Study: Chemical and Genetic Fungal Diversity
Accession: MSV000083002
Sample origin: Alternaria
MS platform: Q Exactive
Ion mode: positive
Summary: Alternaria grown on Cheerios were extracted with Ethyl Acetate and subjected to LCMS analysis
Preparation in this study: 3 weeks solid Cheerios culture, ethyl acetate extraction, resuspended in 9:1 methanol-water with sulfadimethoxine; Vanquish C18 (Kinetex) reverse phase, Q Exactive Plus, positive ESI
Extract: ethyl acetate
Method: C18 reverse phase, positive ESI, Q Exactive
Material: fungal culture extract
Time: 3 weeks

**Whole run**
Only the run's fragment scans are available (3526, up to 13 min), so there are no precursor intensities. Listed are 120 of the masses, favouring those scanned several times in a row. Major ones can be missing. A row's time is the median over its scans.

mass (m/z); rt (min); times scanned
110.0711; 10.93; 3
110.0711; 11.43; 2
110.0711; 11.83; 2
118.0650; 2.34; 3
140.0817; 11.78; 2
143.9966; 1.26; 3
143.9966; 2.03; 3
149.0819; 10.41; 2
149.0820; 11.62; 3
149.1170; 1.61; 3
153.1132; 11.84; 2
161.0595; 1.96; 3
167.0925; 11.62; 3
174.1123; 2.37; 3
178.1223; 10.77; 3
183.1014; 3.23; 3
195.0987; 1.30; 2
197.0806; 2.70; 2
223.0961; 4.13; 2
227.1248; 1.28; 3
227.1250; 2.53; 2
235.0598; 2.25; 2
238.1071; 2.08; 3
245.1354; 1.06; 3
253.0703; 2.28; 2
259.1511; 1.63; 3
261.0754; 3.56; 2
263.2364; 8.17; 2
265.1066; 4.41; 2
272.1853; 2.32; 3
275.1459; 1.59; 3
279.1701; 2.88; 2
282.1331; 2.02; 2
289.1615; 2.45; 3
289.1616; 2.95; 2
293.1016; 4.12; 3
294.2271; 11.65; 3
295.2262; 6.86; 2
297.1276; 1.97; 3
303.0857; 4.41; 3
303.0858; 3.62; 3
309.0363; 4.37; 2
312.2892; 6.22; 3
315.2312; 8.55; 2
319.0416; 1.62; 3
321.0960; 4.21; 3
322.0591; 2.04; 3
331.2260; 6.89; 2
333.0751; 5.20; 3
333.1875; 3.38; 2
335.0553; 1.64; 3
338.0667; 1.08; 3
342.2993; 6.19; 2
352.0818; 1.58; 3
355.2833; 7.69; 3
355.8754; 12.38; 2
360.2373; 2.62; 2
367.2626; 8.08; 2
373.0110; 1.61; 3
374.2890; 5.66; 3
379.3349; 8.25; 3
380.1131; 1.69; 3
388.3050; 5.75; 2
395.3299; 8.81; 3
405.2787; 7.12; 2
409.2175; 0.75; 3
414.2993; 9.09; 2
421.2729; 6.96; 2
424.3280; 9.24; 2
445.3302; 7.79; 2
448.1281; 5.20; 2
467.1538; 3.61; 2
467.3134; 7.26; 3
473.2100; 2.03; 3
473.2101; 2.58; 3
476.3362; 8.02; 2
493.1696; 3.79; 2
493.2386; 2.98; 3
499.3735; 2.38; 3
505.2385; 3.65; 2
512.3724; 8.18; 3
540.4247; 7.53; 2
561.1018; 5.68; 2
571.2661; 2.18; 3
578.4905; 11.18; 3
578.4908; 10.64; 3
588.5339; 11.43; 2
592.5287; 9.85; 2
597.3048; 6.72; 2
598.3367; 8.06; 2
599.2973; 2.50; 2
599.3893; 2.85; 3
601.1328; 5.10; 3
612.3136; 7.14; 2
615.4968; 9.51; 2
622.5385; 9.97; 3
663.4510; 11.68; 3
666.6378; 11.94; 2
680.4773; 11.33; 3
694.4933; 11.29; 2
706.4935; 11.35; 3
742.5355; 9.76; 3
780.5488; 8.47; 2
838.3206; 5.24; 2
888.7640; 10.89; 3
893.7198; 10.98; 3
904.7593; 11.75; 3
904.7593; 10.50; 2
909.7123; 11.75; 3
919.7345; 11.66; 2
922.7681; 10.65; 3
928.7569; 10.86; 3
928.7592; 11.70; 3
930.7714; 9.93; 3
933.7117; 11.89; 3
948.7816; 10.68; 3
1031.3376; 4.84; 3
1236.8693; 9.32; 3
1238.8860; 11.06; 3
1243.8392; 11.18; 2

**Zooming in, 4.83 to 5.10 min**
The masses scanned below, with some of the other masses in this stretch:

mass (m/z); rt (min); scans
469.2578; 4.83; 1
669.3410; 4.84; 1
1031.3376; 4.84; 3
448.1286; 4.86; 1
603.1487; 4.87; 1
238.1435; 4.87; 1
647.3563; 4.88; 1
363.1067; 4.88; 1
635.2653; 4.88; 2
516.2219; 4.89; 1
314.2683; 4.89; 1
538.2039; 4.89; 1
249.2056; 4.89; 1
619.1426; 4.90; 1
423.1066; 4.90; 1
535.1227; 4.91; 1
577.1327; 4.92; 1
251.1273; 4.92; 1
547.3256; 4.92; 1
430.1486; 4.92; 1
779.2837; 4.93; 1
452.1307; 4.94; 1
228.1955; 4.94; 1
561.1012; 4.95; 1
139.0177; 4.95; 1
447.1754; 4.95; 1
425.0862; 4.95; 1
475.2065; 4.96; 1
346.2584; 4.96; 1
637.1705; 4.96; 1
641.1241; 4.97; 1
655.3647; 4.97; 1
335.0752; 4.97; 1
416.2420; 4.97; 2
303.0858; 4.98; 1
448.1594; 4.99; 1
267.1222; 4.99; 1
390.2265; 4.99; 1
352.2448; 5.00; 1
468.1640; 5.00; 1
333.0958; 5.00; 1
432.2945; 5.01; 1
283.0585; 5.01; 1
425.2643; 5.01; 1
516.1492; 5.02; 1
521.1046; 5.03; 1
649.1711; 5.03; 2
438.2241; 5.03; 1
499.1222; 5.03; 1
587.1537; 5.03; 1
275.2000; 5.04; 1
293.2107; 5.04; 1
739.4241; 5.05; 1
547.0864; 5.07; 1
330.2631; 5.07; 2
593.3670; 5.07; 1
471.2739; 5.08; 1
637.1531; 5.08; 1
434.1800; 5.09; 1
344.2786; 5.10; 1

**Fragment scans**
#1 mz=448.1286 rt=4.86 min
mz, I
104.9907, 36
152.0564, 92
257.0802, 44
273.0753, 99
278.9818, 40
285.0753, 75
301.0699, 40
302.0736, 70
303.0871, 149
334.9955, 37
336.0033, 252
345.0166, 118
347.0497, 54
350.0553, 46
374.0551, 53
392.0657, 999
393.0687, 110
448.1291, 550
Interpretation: Likely metal adduct ion. Estimated probability 0.50.

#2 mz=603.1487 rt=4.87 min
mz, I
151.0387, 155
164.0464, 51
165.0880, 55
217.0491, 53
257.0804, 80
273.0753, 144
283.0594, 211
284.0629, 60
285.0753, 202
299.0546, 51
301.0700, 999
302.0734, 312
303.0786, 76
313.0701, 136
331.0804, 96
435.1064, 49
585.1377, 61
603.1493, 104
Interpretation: Composition C32H27O12+; not identified further. Estimated probability 0.98.
Peak assignments:
  m/z 603.1493 C32H27O12+ precursor
  m/z 585.1377 C32H25O11+ (H2O lost)
  m/z 435.1064 C24H19O8+ (C8H8O4 lost)
  m/z 331.0804 C17H15O7+
  m/z 313.0701 C17H13O6+
  m/z 301.0700 C16H13O6+
  m/z 299.0546 C16H11O6+
  m/z 285.0753 C16H13O5+
  m/z 283.0594 C16H11O5+
  m/z 273.0753 C15H13O5+
  m/z 257.0804 C15H13O4+
  m/z 217.0491 C12H9O4+
  m/z 151.0387 C8H7O3+

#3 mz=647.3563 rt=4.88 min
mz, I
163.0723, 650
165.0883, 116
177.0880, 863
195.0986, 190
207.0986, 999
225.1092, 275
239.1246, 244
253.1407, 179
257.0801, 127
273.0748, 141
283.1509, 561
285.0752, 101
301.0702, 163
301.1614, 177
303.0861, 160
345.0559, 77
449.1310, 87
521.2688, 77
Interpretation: Tentative composition C24H47N12O9+. Estimated probability 0.54.
Peak assignments:
  m/z 301.1614 C11H21N6O4+
  m/z 283.1509 C11H19N6O3+
  m/z 253.1407 C10H17N6O2+
  m/z 239.1246 C9H15N6O2+
  m/z 225.1092 C8H13N6O2+
  m/z 207.0986 C8H11N6O+
  m/z 195.0986 C7H11N6O+
  m/z 177.0880 C7H9N6+
  m/z 165.0883 C6H9N6+
  m/z 163.0723 C6H7N6+
Possible structures for C24H46N12O9 [M+H]+ (probability):
  0.33 COCN(COC)c1nc(NCOCNc2nc(N(COC)COC)nc(N(COC)COC)n2)nc(N(COC)COC)n1
  0.67 none of these

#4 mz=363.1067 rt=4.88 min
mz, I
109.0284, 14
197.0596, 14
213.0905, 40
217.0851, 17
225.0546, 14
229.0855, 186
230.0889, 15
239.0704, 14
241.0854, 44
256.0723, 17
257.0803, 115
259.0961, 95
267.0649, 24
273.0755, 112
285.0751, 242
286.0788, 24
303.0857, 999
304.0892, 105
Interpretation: Ion C18H19O8+, likely [M+H]+ of C18H18O8; structure open. Estimated probability 1.00.
Peak assignments:
  m/z 303.0857 C16H15O6+ (C2H4O2 lost)
  m/z 285.0751 C16H13O5+ (C2H6O3 lost)
  m/z 273.0755 C15H13O5+ (C3H6O3 lost)
  m/z 259.0961 C15H15O4+ (C3H4O4 lost)
  m/z 257.0803 C15H13O4+ (C3H6O4 lost)
  m/z 241.0854 C15H13O3+ (C3H6O5 lost)
  m/z 229.0855 C14H13O3+ (C4H6O5 lost)
  m/z 213.0905 C14H13O2+ (C4H6O6 lost)
Possible structures for C18H18O8 [M+H]+ (probability):
  0.09 COc1cc(O)c(Oc2cc(C)cc(O)c2C(=O)O)c(COC(C)=O)c1 (in silico)
  0.05 COc1cc(O)c(Oc2cc(C)cc(OC(C)=O)c2C(=O)O)c(CO)c1 (in silico)
  0.86 none of these

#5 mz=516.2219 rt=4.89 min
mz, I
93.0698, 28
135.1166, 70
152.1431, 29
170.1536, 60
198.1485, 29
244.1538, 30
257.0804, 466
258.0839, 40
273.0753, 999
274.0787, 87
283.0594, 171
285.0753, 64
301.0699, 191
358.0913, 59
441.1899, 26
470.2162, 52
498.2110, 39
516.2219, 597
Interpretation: Composition C27H34NO9+; not identified further. Estimated probability 0.99.
Peak assignments:
  m/z 516.2219 C27H34NO9+ precursor
  m/z 470.2162 C26H32NO7+ (CH2O2 lost)
  m/z 358.0913 C18H16NO7+ (C9H18O2 lost)
  m/z 301.0699 C16H13O6+
  m/z 285.0753 C16H13O5+
  m/z 283.0594 C16H11O5+
  m/z 273.0753 C15H13O5+
  m/z 257.0804 C15H13O4+
  m/z 170.1536 C10H20NO+
  m/z 135.1166 C10H15+

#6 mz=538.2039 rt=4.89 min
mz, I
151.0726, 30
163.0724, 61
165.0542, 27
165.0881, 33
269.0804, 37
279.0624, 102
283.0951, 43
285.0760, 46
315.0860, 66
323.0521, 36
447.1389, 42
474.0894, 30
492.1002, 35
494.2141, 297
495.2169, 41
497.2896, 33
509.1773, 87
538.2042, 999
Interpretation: Ion C27H33NNaO9+, likely [M+Na]+ of C27H33NO9; structure open. Estimated probability 0.78.
Peak assignments:
  m/z 538.2042 C27H33NNaO9+ precursor
  m/z 509.1773 C26H30NaO9+ (CH3N lost)
  m/z 494.2141 C26H33NNaO7+ (CO2 lost)
  m/z 323.0521 C16H12NaO6+
  m/z 315.0860 C17H15O6+
  m/z 285.0760 C16H13O5+
  m/z 283.0951 C17H15O4+
  m/z 279.0624 C15H12NaO4+
  m/z 269.0804 C16H13O4+
  m/z 165.0881 C8H14NaO2+
  m/z 165.0542 C9H9O3+
  m/z 163.0724 C8H12NaO2+
  m/z 151.0726 C7H12NaO2+

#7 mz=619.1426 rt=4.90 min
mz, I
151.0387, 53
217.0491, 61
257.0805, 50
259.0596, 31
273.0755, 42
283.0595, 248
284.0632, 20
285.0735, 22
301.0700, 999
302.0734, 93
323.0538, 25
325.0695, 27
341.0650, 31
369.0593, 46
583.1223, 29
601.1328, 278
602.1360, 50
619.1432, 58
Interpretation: Candidate ion formulas, none certain: C32H32BrN2O6+ 0.14. Precursor loses H2O to 601.1328.

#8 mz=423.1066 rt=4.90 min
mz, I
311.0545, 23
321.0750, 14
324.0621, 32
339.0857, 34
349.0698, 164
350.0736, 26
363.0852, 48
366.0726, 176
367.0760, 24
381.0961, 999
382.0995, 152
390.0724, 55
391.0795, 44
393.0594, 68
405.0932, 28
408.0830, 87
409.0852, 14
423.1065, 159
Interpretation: Composition C23H19O8+; not identified further. Estimated probability 0.99.
Peak assignments:
  m/z 423.1065 C23H19O8+ precursor
  m/z 393.0594 C21H13O8+ (C2H6 lost)
  m/z 391.0795 C22H15O7+ (CH4O lost)
  m/z 381.0961 C21H17O7+ (C2H2O lost)
  m/z 366.0726 C20H14O7+•
  m/z 363.0852 C21H15O6+ (C2H4O2 lost)
  m/z 349.0698 C20H13O6+ (C3H6O2 lost)

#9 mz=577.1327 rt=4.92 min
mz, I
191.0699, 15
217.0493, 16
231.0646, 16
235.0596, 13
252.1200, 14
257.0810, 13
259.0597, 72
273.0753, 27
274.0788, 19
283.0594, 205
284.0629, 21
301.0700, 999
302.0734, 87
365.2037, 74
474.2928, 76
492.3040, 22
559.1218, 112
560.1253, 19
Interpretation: Ion C30H25O12+, likely [M+H]+ of C30H24O12; structure open. Estimated probability 0.87.
Peak assignments:
  m/z 559.1218 C30H23O11+ (H2O lost)
  m/z 301.0700 C16H13O6+
  m/z 283.0594 C16H11O5+
  m/z 259.0597 C14H11O5+

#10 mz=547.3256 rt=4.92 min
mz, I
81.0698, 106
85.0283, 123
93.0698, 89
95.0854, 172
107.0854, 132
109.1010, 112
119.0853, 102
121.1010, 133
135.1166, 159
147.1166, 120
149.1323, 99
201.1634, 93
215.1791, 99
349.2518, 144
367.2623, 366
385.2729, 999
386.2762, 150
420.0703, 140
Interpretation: Ion C31H47O8+, likely [M+H]+ of C31H46O8; structure open. Estimated probability 0.85.
Peak assignments:
  m/z 385.2729 C25H37O3+ (C6H10O5 lost)
  m/z 367.2623 C25H35O2+ (C6H12O6 lost)
  m/z 349.2518 C25H33O+ (C6H14O7 lost)
  m/z 215.1791 C16H23+
  m/z 201.1634 C15H21+
  m/z 149.1323 C11H17+
  m/z 147.1166 C11H15+
  m/z 135.1166 C10H15+
  m/z 121.1010 C9H13+
  m/z 119.0853 C9H11+
  m/z 109.1010 C8H13+
  m/z 107.0854 C8H11+
  m/z 95.0854 C7H11+
  m/z 93.0698 C7H9+
  m/z 85.0283 C4H5O2+
  m/z 81.0698 C6H9+

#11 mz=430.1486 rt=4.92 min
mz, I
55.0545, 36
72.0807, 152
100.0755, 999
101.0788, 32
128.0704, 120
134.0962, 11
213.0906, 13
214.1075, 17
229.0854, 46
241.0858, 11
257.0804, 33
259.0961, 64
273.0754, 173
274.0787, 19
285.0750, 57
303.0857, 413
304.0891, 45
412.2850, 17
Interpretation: Tentative composition C22H24NO8+. Estimated probability 0.51.
Peak assignments:
  m/z 303.0857 C16H15O6+ (C6H9NO2 lost)
  m/z 285.0750 C16H13O5+ (C6H11NO3 lost)
  m/z 273.0754 C15H13O5+ (C7H11NO3 lost)
  m/z 259.0961 C15H15O4+ (C7H9NO4 lost)
  m/z 229.0854 C14H13O3+
  m/z 128.0704 C6H10NO2+
  m/z 100.0755 C5H10NO+
  m/z 72.0807 C4H10N+

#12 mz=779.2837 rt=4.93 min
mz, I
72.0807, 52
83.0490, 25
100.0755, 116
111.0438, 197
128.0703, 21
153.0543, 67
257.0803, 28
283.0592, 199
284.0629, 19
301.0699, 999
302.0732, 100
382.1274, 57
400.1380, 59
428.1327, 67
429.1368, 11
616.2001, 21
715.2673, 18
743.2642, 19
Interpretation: Fragments with one fitting formula: 153.0543 C8H9O3+, 111.0438 C6H7O2+, 100.0755 C5H10NO+, 72.0807 C4H10N+.

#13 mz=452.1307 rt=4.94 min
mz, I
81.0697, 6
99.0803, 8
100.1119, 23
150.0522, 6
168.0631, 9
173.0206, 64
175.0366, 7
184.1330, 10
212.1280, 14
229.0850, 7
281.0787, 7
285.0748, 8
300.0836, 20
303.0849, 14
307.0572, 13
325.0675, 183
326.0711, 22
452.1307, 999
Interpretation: Tentative composition C22H23NNaO8+. Another ion of the same compound would help confirm this. Estimated probability 0.69.
Peak assignments:
  m/z 452.1307 C22H23NNaO8+ precursor
  m/z 325.0675 C16H14NaO6+ (C6H9NO2 lost)
  m/z 307.0572 C16H12NaO5+ (C6H11NO3 lost)
  m/z 303.0849 C16H15O6+ (C6H8NNaO2 lost)
  m/z 300.0836 C14H15NNaO5+ (C8H8O3 lost)
  m/z 285.0748 C16H13O5+ (C6H10NNaO3 lost)
  m/z 212.1280 C11H18NO3+
  m/z 184.1330 C10H18NO2+
  m/z 173.0206 C8H6NaO3+
  m/z 168.0631 C6H11NNaO3+
  m/z 100.1119 C6H14N+
  m/z 99.0803 C6H11O+

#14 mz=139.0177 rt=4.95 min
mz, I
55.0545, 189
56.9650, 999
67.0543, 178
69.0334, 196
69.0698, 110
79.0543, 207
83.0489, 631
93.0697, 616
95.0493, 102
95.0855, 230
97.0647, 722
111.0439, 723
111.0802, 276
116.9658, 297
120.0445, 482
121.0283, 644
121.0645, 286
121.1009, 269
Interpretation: Reads as calcium adduct ion (CaC4H7N2O+). A better scan would help confirm this. Estimated probability 0.77.

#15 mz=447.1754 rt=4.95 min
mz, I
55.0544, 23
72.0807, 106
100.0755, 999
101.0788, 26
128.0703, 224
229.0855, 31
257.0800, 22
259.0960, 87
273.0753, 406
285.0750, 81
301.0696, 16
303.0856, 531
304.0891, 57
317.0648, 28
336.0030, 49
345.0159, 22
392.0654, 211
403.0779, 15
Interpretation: Tentative composition C22H27N2O8+. Estimated probability 0.51.
Peak assignments:
  m/z 303.0856 C16H15O6+ (C6H12N2O2 lost)
  m/z 285.0750 C16H13O5+ (C6H14N2O3 lost)
  m/z 273.0753 C15H13O5+ (C7H14N2O3 lost)
  m/z 259.0960 C15H15O4+ (C7H12N2O4 lost)
  m/z 128.0703 C6H10NO2+
  m/z 100.0755 C5H10NO+
  m/z 72.0807 C4H10N+

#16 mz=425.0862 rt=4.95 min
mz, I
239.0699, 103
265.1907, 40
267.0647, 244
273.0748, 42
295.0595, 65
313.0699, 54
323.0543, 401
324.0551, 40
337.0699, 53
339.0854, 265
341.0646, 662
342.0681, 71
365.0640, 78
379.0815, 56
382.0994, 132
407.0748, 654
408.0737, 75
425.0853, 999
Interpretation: Composition C22H17O9+; not identified further. Estimated probability 1.00.
Peak assignments:
  m/z 425.0853 C22H17O9+ precursor
  m/z 407.0748 C22H15O8+ (H2O lost)
  m/z 379.0815 C21H15O7+ (CH2O2 lost)
  m/z 365.0640 C20H13O7+ (C2H4O2 lost)
  m/z 341.0646 C18H13O7+ (C4H4O2 lost)
  m/z 339.0854 C19H15O6+ (C3H2O3 lost)
  m/z 337.0699 C19H13O6+ (C3H4O3 lost)
  m/z 323.0543 C18H11O6+ (C4H6O3 lost)
  m/z 313.0699 C17H13O6+ (C5H4O3 lost)
  m/z 295.0595 C17H11O5+ (C5H6O4 lost)
  m/z 273.0748 C15H13O5+ (C7H4O4 lost)
  m/z 267.0647 C16H11O4+ (C6H6O5 lost)
  m/z 239.0699 C15H11O3+ (C7H6O6 lost)

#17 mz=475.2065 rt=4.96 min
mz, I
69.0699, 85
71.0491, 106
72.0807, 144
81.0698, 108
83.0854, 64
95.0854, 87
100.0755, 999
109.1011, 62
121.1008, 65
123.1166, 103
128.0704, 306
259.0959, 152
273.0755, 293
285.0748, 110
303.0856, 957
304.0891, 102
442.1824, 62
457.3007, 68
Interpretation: Tentative composition C24H31N2O8+. A better scan would help confirm this. Estimated probability 0.76.
Peak assignments:
  m/z 303.0856 C16H15O6+ (C8H16N2O2 lost)
  m/z 285.0748 C16H13O5+ (C8H18N2O3 lost)
  m/z 273.0755 C15H13O5+
  m/z 259.0959 C15H15O4+
  m/z 128.0704 C6H10NO2+
  m/z 123.1166 C9H15+
  m/z 121.1008 C9H13+
  m/z 109.1011 C8H13+
  m/z 100.0755 C5H10NO+
  m/z 95.0854 C7H11+
  m/z 83.0854 C6H11+
  m/z 81.0698 C6H9+
  m/z 72.0807 C4H10N+
  m/z 71.0491 C4H7O+
  m/z 69.0699 C5H9+

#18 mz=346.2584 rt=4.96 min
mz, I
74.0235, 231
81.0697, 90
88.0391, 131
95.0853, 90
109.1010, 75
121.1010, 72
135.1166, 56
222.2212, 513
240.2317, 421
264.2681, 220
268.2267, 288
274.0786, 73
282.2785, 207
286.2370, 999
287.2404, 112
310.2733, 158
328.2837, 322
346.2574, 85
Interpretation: Ion C18H36NO5+, likely [M+H]+ of C18H35NO5; structure open. Estimated probability 0.88.
Peak assignments:
  m/z 346.2574 C18H36NO5+ precursor
  m/z 286.2370 C16H32NO3+ (C2H4O2 lost)
  m/z 268.2267 C16H30NO2+ (C2H6O3 lost)
  m/z 240.2317 C15H30NO+ (C3H6O4 lost)
  m/z 222.2212 C15H28N+ (C3H8O5 lost)
  m/z 135.1166 C10H15+
  m/z 121.1010 C9H13+
  m/z 109.1010 C8H13+
  m/z 95.0853 C7H11+
  m/z 88.0391 C3H6NO2+
  m/z 81.0697 C6H9+
  m/z 74.0235 C2H4NO2+

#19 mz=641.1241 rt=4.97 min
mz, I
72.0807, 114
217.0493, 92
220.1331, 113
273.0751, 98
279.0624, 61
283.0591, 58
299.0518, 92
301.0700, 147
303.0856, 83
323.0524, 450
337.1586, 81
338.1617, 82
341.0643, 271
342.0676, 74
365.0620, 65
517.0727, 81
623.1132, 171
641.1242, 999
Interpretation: Tentative composition C32H26NaO13+. Another ion of the same compound would help confirm this. Estimated probability 0.72.
Peak assignments:
  m/z 641.1242 C32H26NaO13+ precursor
  m/z 623.1132 C32H24NaO12+ (H2O lost)
  m/z 517.0727 C25H18NaO11+ (C7H8O2 lost)
  m/z 365.0620 C18H14NaO7+
  m/z 341.0643 C18H13O7+
  m/z 337.1586 C25H21O+
  m/z 323.0524 C16H12NaO6+
  m/z 303.0856 C16H15O6+
  m/z 301.0700 C16H13O6+
  m/z 299.0518 C14H12NaO6+
  m/z 283.0591 C16H11O5+
  m/z 279.0624 C15H12NaO4+
  m/z 273.0751 C15H13O5+
  m/z 217.0493 C12H9O4+

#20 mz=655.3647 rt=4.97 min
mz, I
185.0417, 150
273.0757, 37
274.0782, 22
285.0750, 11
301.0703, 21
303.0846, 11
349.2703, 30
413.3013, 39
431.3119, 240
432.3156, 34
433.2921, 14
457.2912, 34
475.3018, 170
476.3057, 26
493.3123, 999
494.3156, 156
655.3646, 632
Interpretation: Ion C32H56NaO12+, likely [M+Na]+ of C32H56O12; structure open. Estimated probability 0.94. Likely class: Prenol lipids.
Peak assignments:
  m/z 655.3646 C32H56NaO12+ precursor
  m/z 493.3123 C26H46NaO7+ (C6H10O5 lost)
  m/z 475.3018 C26H44NaO6+ (C6H12O6 lost)
  m/z 431.3119 C25H44NaO4+
  m/z 185.0417 C6H10NaO5+

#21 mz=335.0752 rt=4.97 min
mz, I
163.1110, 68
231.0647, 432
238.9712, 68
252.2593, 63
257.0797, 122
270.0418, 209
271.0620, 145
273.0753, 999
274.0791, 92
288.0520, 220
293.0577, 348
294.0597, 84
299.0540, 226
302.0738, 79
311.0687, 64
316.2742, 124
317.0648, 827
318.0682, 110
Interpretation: Ion C16H15O8+, likely [M+H]+ of C16H14O8; structure open. Estimated probability 0.79.
Peak assignments:
  m/z 317.0648 C16H13O7+ (H2O lost)
  m/z 299.0540 C16H11O6+ (2 H2O lost)
  m/z 273.0753 C15H13O5+ (CH2O3 lost)
  m/z 257.0797 C15H13O4+ (CH2O4 lost)
  m/z 231.0647 C13H11O4+ (C3H4O4 lost)

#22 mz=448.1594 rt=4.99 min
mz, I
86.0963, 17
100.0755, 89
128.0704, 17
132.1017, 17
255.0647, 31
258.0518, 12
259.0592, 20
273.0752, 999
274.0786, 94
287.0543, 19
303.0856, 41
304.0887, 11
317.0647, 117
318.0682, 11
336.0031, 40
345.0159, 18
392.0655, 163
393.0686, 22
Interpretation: Composition C22H26NO9+; not identified further. Estimated probability 0.96. Likely class: Benzene and substituted derivatives.
Peak assignments:
  m/z 317.0647 C16H13O7+ (C6H13NO2 lost)
  m/z 303.0856 C16H15O6+ (C6H11NO3 lost)
  m/z 273.0752 C15H13O5+ (C7H13NO4 lost)
  m/z 100.0755 C5H10NO+

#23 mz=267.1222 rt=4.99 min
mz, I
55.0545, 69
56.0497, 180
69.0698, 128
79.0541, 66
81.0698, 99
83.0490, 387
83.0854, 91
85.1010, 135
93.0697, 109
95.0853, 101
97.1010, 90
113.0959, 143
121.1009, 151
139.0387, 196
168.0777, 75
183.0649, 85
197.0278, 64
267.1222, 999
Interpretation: Fragments with one fitting formula: 139.0387 C7H7O3+, 121.1009 C9H13+, 113.0959 C7H13O+, 97.1010 C7H13+, 95.0853 C7H11+, 93.0697 C7H9+, 85.1010 C6H13+, 83.0854 C6H11+, 83.0490 C5H7O+, 81.0698 C6H9+, 79.0541 C6H7+, 69.0698 C5H9+, 56.0497 C3H6N+, 55.0545 C4H7+.

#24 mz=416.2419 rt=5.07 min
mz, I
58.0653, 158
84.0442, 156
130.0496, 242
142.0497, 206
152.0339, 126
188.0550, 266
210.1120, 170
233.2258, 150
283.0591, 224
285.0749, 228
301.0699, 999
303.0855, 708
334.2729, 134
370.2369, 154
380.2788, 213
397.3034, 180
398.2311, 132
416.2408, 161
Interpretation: Tentative composition C24H34NO5+. Some main peaks are unassigned, so the spectrum may be mixed.

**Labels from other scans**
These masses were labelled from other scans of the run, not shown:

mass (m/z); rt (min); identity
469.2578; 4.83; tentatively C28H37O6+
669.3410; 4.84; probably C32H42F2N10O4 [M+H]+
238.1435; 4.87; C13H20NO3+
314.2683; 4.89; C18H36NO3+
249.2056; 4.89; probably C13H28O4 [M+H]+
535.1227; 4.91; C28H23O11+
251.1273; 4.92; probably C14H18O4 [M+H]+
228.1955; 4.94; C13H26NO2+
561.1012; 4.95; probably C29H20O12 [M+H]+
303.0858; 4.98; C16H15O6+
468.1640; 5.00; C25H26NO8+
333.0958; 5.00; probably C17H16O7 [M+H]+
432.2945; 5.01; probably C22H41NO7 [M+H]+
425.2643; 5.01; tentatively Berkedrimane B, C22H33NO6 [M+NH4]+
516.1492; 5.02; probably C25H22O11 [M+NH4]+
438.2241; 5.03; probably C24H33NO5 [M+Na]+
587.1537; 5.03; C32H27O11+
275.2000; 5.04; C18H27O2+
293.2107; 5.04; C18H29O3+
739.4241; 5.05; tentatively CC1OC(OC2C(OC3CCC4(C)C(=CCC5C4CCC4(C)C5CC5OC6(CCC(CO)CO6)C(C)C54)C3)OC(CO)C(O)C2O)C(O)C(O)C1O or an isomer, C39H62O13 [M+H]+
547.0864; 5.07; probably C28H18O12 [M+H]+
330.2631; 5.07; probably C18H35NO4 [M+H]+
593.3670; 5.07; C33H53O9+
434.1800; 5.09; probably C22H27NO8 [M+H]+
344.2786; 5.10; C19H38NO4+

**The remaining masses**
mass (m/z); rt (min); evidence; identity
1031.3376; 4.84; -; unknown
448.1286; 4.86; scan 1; probably a metal adduct ion
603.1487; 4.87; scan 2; C32H27O12+
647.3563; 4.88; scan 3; tentatively C24H47N12O9+
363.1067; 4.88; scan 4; probably C18H18O8 [M+H]+
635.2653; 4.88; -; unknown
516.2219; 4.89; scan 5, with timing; probably [M+H]+ of the molecule that gives 538.2039 (C27H33NO9)
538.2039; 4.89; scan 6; probably C27H33NO9 [M+Na]+
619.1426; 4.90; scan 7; unknown
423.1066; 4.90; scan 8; C23H19O8+
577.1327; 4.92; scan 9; probably C30H24O12 [M+H]+
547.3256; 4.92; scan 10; probably C31H46O8 [M+H]+
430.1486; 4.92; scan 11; tentatively C22H24NO8+
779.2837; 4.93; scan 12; unknown
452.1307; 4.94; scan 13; tentatively C22H23NNaO8+
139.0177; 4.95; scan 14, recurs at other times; probably a calcium adduct ion (perhaps background, or a peak's tail)
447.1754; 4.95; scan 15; tentatively C22H27N2O8+
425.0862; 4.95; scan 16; C22H17O9+
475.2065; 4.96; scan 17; tentatively C24H31N2O8+
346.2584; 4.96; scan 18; probably C18H35NO5 [M+H]+
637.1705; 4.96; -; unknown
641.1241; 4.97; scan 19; tentatively C32H26NaO13+
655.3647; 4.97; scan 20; probably C32H56O12 [M+Na]+
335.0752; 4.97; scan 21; probably C16H14O8 [M+H]+
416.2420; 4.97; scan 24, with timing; probably [M+H]+ of the molecule that gives 438.2241 (C24H33NO5)
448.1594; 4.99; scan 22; C22H26NO9+
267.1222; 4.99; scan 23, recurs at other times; unknown (perhaps background, or a peak's tail)
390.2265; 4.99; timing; probably [M+H-H2O]+ of the molecule that gives 425.2643 (tentatively Berkedrimane B)
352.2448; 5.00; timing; probably [M+Na]+ of the molecule that gives 330.2631 (C18H35NO4)
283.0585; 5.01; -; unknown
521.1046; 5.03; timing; probably [M+Na]+ of the molecule that gives 516.1492 (C25H22O11)
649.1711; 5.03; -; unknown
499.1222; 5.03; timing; probably [M+H]+ of the molecule that gives 516.1492 (C25H22O11)
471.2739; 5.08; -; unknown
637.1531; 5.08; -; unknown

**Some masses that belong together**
- At 4.89 min, 2 masses probably come from one molecule, C27H33NO9: 538.2039 [M+Na]+ and 516.2219 [M+H]+.
- At 5.01 min, 2 masses probably come from one molecule, tentatively Berkedrimane B (C22H33NO6): 425.2643 [M+NH4]+ and 390.2265 [M+H-H2O]+.
- At 5.02 min, 3 masses probably come from one molecule, C25H22O11: 516.1492 [M+NH4]+, 499.1222 [M+H]+ and 521.1046 [M+Na]+.
- At 5.03 min, 2 masses probably come from one molecule, C24H33NO5: 438.2241 [M+Na]+ and 416.2420 [M+H]+.
- At 5.07 min, 2 masses probably come from one molecule, C18H35NO4: 330.2631 [M+H]+ and 352.2448 [M+Na]+.